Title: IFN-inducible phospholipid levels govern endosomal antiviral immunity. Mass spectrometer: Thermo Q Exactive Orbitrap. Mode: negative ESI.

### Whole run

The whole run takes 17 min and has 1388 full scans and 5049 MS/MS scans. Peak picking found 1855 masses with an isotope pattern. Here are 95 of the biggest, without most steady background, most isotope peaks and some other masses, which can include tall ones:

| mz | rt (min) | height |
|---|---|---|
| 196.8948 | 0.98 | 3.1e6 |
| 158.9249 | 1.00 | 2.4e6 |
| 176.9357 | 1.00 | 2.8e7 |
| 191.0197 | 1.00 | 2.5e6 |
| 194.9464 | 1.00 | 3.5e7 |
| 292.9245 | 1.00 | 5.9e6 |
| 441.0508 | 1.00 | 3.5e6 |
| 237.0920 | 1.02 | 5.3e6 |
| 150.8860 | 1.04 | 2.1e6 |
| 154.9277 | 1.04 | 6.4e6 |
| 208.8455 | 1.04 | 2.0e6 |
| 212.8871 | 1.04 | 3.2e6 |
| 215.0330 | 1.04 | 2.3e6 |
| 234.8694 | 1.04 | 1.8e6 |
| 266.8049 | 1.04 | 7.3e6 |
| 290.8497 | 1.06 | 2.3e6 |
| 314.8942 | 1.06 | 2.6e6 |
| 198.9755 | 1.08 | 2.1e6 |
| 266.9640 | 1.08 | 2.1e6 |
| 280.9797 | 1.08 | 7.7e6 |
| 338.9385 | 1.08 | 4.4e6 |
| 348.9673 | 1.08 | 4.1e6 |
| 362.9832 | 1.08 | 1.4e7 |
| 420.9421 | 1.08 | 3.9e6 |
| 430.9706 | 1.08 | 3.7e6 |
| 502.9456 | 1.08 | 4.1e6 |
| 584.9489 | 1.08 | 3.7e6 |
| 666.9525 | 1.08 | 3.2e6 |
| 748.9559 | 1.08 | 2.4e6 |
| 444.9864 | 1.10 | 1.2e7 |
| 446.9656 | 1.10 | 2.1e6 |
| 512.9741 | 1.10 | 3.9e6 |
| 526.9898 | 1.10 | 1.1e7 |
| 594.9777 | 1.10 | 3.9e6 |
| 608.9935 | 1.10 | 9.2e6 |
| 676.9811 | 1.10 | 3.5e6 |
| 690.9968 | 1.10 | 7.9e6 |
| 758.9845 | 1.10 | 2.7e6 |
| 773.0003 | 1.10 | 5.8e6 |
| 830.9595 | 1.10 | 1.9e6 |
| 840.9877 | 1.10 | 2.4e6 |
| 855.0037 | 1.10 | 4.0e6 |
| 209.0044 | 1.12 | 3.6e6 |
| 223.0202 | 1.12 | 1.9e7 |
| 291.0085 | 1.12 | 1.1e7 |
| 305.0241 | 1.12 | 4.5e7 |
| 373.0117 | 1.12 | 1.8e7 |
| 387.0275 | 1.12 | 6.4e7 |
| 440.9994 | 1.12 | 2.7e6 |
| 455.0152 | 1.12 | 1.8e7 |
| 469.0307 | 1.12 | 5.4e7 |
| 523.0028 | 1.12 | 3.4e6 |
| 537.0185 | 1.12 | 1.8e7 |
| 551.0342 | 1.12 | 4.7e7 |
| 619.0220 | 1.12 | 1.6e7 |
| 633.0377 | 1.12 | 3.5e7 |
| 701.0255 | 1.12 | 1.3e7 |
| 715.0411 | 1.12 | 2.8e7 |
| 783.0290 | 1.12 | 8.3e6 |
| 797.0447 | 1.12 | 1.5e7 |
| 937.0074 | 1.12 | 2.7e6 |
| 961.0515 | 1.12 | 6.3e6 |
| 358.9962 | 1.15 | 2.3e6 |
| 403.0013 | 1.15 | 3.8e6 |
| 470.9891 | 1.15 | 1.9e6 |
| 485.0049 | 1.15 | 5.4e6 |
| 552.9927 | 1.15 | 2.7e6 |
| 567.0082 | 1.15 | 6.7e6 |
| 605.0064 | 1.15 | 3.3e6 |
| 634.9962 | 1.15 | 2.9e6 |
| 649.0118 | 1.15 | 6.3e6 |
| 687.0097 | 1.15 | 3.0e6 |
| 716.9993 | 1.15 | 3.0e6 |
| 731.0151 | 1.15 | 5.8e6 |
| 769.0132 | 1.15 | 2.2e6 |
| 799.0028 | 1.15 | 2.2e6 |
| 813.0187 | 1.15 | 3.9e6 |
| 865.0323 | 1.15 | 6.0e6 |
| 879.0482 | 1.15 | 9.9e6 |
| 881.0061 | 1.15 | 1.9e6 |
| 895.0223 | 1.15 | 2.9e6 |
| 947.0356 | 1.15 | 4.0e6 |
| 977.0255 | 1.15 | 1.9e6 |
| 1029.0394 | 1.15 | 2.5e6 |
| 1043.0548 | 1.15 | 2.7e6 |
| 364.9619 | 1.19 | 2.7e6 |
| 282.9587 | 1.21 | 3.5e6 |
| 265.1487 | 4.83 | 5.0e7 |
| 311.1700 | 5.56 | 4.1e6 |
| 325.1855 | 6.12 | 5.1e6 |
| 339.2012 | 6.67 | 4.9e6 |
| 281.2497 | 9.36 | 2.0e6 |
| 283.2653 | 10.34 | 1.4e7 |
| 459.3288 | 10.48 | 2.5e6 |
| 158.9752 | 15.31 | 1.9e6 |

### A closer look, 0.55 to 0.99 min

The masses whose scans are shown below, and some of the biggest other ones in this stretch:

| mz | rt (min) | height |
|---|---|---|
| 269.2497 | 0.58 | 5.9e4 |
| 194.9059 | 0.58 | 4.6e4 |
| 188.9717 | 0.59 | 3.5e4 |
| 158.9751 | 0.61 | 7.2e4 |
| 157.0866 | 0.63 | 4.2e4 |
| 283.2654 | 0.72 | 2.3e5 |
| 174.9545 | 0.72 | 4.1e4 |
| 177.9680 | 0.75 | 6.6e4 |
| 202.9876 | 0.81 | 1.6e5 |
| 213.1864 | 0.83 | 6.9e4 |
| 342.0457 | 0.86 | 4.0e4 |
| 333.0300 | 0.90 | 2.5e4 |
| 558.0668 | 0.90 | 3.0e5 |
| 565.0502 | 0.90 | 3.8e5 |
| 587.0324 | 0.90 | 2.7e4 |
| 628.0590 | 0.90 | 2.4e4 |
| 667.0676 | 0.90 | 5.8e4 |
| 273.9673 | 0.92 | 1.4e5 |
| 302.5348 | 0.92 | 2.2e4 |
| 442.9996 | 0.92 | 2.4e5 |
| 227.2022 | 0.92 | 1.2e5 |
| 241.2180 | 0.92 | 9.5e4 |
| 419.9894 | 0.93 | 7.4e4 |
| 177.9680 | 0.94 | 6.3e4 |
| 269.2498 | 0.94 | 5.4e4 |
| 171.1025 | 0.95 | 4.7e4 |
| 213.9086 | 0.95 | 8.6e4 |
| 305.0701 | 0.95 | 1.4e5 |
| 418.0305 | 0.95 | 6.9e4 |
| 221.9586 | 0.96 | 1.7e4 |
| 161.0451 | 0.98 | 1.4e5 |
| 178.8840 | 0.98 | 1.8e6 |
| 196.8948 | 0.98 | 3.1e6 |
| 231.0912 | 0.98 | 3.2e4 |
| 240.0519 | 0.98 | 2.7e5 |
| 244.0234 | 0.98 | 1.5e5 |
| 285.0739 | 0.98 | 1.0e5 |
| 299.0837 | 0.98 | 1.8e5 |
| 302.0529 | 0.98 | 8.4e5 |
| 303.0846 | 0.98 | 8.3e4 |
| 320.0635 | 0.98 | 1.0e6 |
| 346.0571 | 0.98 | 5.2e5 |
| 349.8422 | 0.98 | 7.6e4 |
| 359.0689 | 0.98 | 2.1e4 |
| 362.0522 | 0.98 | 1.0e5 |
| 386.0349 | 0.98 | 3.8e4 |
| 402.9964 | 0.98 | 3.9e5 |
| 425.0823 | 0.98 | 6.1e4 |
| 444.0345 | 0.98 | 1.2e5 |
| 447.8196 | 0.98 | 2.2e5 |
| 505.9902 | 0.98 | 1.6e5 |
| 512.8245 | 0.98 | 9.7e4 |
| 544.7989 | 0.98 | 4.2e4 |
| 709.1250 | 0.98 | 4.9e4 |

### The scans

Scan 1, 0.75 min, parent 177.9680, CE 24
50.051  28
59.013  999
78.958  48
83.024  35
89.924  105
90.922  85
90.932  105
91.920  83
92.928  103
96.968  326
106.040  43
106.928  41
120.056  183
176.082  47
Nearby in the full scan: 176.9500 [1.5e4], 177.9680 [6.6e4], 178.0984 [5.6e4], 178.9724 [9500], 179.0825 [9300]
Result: Likely inorganic or metal-containing ion. Confidence 0.80. The spectrum may be mixed.

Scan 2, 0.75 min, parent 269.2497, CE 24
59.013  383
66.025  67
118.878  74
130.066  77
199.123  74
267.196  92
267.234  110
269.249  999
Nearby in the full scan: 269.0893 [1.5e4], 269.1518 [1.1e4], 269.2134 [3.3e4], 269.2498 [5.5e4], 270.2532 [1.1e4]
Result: The ion is C17H33O2-. The spectrum may be mixed.

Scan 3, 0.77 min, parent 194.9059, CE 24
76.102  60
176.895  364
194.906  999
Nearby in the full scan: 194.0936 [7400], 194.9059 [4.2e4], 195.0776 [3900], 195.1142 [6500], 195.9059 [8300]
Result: Likely inorganic or metal-containing ion. This scan alone may not settle the call. Confidence 0.78.

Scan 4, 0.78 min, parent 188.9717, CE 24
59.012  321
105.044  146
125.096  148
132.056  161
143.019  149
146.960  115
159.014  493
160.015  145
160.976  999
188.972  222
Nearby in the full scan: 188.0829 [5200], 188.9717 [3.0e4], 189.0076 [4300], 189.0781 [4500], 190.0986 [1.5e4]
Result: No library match. Formula: undetermined. Neutral losses: CO to 160.976, C2H2O to 146.960.

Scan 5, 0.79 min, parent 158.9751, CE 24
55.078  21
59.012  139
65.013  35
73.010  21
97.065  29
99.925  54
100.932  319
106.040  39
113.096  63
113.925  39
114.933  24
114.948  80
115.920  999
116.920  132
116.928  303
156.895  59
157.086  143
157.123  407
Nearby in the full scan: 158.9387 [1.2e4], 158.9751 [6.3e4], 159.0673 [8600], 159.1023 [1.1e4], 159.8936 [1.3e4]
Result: Likely inorganic or metal-containing ion. Confidence 0.80.

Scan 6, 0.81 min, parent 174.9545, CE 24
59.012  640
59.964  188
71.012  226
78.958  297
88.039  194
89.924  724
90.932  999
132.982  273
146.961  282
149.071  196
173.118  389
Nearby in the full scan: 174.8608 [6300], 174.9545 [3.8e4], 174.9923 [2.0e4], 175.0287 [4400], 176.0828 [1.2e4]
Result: Likely inorganic or metal-containing ion. This scan alone may not settle the call. Confidence 0.78. The spectrum may be mixed.

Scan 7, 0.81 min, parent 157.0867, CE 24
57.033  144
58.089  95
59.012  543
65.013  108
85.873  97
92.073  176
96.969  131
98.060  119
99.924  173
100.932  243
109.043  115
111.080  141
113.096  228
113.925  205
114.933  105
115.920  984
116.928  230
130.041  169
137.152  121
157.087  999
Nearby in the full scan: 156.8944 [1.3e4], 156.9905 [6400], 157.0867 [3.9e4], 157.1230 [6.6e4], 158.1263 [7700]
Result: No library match. Formula: undetermined. The spectrum may be mixed.

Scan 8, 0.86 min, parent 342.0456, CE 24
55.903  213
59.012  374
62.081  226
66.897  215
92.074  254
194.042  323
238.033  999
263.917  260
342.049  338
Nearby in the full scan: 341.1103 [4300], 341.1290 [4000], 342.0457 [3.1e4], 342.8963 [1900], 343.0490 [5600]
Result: The ion is C11H13NNaO10-. This ion alone may not settle the call.

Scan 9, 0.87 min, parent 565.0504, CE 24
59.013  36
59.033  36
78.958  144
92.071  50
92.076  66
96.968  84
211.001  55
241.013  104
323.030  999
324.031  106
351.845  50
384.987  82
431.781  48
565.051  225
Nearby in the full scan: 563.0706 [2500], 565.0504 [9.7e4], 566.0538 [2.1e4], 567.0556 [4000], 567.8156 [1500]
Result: Likely Uridine diphosphate glucose, O=c1nc(O)ccn1C1OC(COP(=O)(O)OP(=O)(O)OC2OC(CO)C(O)C(O)C2O)C(O)C1O or a close isomer (C15H24N2O17P2, [M-H]-). Confidence 0.85. Class: Pyrimidine nucleotides.
Peak formulas, by exact mass: 92.071 C3H10NO2- | 211.001 C5H8O7P- | 241.013 C6H10O8P- | 565.051 C15H23N2O17P2- precursor

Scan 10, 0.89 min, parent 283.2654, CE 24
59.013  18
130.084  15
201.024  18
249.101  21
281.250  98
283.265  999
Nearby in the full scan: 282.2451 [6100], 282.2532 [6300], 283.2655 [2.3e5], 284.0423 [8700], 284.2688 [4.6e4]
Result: Likely formula C18H36O2 ([M-H]-, ion C18H35O2-).

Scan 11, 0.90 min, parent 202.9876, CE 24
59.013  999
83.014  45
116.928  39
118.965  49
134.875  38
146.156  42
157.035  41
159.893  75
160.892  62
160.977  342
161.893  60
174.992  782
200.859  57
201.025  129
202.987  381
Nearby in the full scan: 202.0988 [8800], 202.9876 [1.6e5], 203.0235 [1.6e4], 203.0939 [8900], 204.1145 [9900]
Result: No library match. Formula: undetermined. Neutral losses: CO to 174.992, C2H2O to 160.977.

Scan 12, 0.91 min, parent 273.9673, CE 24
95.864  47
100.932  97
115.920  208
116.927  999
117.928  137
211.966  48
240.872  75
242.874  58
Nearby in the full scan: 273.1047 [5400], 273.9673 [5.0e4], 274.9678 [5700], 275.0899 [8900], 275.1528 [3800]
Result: Likely inorganic or metal-containing ion. Confidence 0.80.

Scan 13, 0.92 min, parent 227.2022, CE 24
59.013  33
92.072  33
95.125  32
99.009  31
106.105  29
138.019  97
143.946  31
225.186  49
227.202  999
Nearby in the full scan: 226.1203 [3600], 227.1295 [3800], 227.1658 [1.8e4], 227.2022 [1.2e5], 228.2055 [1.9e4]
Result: Ion formula probably C14H27O2-. This scan alone may not settle the call.

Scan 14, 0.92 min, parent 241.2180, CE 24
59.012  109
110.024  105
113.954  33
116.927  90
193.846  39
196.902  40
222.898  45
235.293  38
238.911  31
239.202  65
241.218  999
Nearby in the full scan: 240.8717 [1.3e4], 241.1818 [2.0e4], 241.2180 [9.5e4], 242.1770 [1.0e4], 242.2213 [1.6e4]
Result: Ion formula probably C15H29O2-. This scan alone may not settle the call.

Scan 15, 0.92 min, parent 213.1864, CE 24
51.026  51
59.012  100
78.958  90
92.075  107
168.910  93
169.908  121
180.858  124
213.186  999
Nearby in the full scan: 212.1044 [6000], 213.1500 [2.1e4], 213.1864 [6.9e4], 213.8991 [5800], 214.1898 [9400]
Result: Ion formula probably C13H25O2-.

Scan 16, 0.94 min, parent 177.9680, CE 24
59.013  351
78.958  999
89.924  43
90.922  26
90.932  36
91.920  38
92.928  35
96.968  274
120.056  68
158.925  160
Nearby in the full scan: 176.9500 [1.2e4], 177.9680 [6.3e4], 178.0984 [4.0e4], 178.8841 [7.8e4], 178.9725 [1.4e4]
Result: Likely inorganic or metal-containing ion. Confidence 0.80.

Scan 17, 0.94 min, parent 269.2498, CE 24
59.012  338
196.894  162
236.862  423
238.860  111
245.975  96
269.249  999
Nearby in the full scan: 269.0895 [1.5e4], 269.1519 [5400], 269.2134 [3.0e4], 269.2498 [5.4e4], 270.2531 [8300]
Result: Ion formula probably C17H33O2-. The spectrum may be mixed.

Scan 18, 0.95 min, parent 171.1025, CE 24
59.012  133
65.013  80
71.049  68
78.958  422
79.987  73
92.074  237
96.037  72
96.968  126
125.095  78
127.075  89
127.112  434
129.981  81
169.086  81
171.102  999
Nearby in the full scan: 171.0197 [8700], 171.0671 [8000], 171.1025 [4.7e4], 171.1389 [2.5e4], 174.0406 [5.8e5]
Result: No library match. Formula: undetermined. Neutral losses: CO2 to 127.112. The spectrum may be mixed.

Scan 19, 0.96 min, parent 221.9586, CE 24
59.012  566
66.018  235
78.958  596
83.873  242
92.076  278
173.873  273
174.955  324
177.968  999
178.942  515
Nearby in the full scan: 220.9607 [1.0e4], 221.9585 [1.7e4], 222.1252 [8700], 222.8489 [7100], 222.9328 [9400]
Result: Likely inorganic or metal-containing ion. Confidence 0.80. The spectrum may be mixed.

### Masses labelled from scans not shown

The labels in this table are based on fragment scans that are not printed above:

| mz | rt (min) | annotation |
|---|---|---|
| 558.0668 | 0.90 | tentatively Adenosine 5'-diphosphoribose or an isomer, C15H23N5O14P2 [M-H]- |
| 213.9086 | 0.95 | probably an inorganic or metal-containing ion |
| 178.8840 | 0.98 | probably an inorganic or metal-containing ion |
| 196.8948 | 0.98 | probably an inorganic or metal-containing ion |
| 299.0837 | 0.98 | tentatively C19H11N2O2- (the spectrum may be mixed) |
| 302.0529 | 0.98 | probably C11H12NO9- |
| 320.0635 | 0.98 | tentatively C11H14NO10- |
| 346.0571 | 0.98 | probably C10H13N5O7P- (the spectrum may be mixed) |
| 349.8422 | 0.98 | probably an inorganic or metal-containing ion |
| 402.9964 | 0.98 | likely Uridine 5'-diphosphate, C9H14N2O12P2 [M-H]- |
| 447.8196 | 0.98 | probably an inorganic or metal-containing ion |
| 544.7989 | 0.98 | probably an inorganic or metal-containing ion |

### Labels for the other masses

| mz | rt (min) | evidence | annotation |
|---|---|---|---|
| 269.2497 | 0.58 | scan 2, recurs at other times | probably C17H33O2- (the spectrum may be mixed) (perhaps background, or a peak's tail) |
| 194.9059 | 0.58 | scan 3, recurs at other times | probably an inorganic or metal-containing ion (perhaps background, or a peak's tail) |
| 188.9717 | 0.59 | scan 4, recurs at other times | unassigned (perhaps background, or a peak's tail) |
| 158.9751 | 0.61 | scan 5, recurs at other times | probably an inorganic or metal-containing ion (perhaps background, or a peak's tail) |
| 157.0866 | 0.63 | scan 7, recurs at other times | unassigned (perhaps background, or a peak's tail) |
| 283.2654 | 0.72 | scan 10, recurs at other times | probably C18H36O2 [M-H]- (perhaps background, or a peak's tail) |
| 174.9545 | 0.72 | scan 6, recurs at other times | probably an inorganic or metal-containing ion (perhaps background, or a peak's tail) |
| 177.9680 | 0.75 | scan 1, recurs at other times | probably an inorganic or metal-containing ion (perhaps background, or a peak's tail) |
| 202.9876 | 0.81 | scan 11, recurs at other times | unassigned (perhaps background, or a peak's tail) |
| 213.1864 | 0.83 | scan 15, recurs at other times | tentatively C13H25O2- (perhaps background, or a peak's tail) |
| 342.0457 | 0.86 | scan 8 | probably C11H13NNaO10- |
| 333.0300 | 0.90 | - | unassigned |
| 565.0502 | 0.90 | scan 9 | likely Uridine diphosphate glucose or an isomer, C15H24N2O17P2 [M-H]- |
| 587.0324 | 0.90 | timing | probably [M+Na-2H]- of the molecule that gives 565.0502 (likely Uridine diphosphate glucose or an isomer) |
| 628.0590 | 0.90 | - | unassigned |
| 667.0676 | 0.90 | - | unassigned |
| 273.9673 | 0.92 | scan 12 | probably an inorganic or metal-containing ion |
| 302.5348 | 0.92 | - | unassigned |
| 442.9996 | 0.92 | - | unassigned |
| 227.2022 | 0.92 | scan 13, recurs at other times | tentatively C14H27O2- (perhaps background, or a peak's tail) |
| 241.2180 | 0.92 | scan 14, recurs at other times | tentatively C15H29O2- (perhaps background, or a peak's tail) |
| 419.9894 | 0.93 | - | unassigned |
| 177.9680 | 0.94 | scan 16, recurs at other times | probably an inorganic or metal-containing ion (perhaps background, or a peak's tail) |
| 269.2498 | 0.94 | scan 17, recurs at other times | tentatively C17H33O2- (the spectrum may be mixed) (perhaps background, or a peak's tail) |
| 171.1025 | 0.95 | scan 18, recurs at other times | unassigned (perhaps background, or a peak's tail) |
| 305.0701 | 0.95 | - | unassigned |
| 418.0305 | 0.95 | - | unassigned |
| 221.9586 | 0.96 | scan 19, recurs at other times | probably an inorganic or metal-containing ion (perhaps background, or a peak's tail) |
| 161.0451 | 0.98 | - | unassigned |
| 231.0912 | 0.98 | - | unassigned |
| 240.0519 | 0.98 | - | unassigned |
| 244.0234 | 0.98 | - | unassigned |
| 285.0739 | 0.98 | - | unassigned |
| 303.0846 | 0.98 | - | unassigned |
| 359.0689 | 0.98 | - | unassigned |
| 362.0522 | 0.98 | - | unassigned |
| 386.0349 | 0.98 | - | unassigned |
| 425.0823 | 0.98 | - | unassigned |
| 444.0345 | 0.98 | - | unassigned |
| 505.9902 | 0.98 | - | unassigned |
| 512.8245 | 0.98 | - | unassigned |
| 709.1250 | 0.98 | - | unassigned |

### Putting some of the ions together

- At 0.90 min, 2 masses probably come from one molecule, likely Uridine diphosphate glucose or an isomer (C15H24N2O17P2): 565.0502 [M-H]- and 587.0324 [M+Na-2H]-.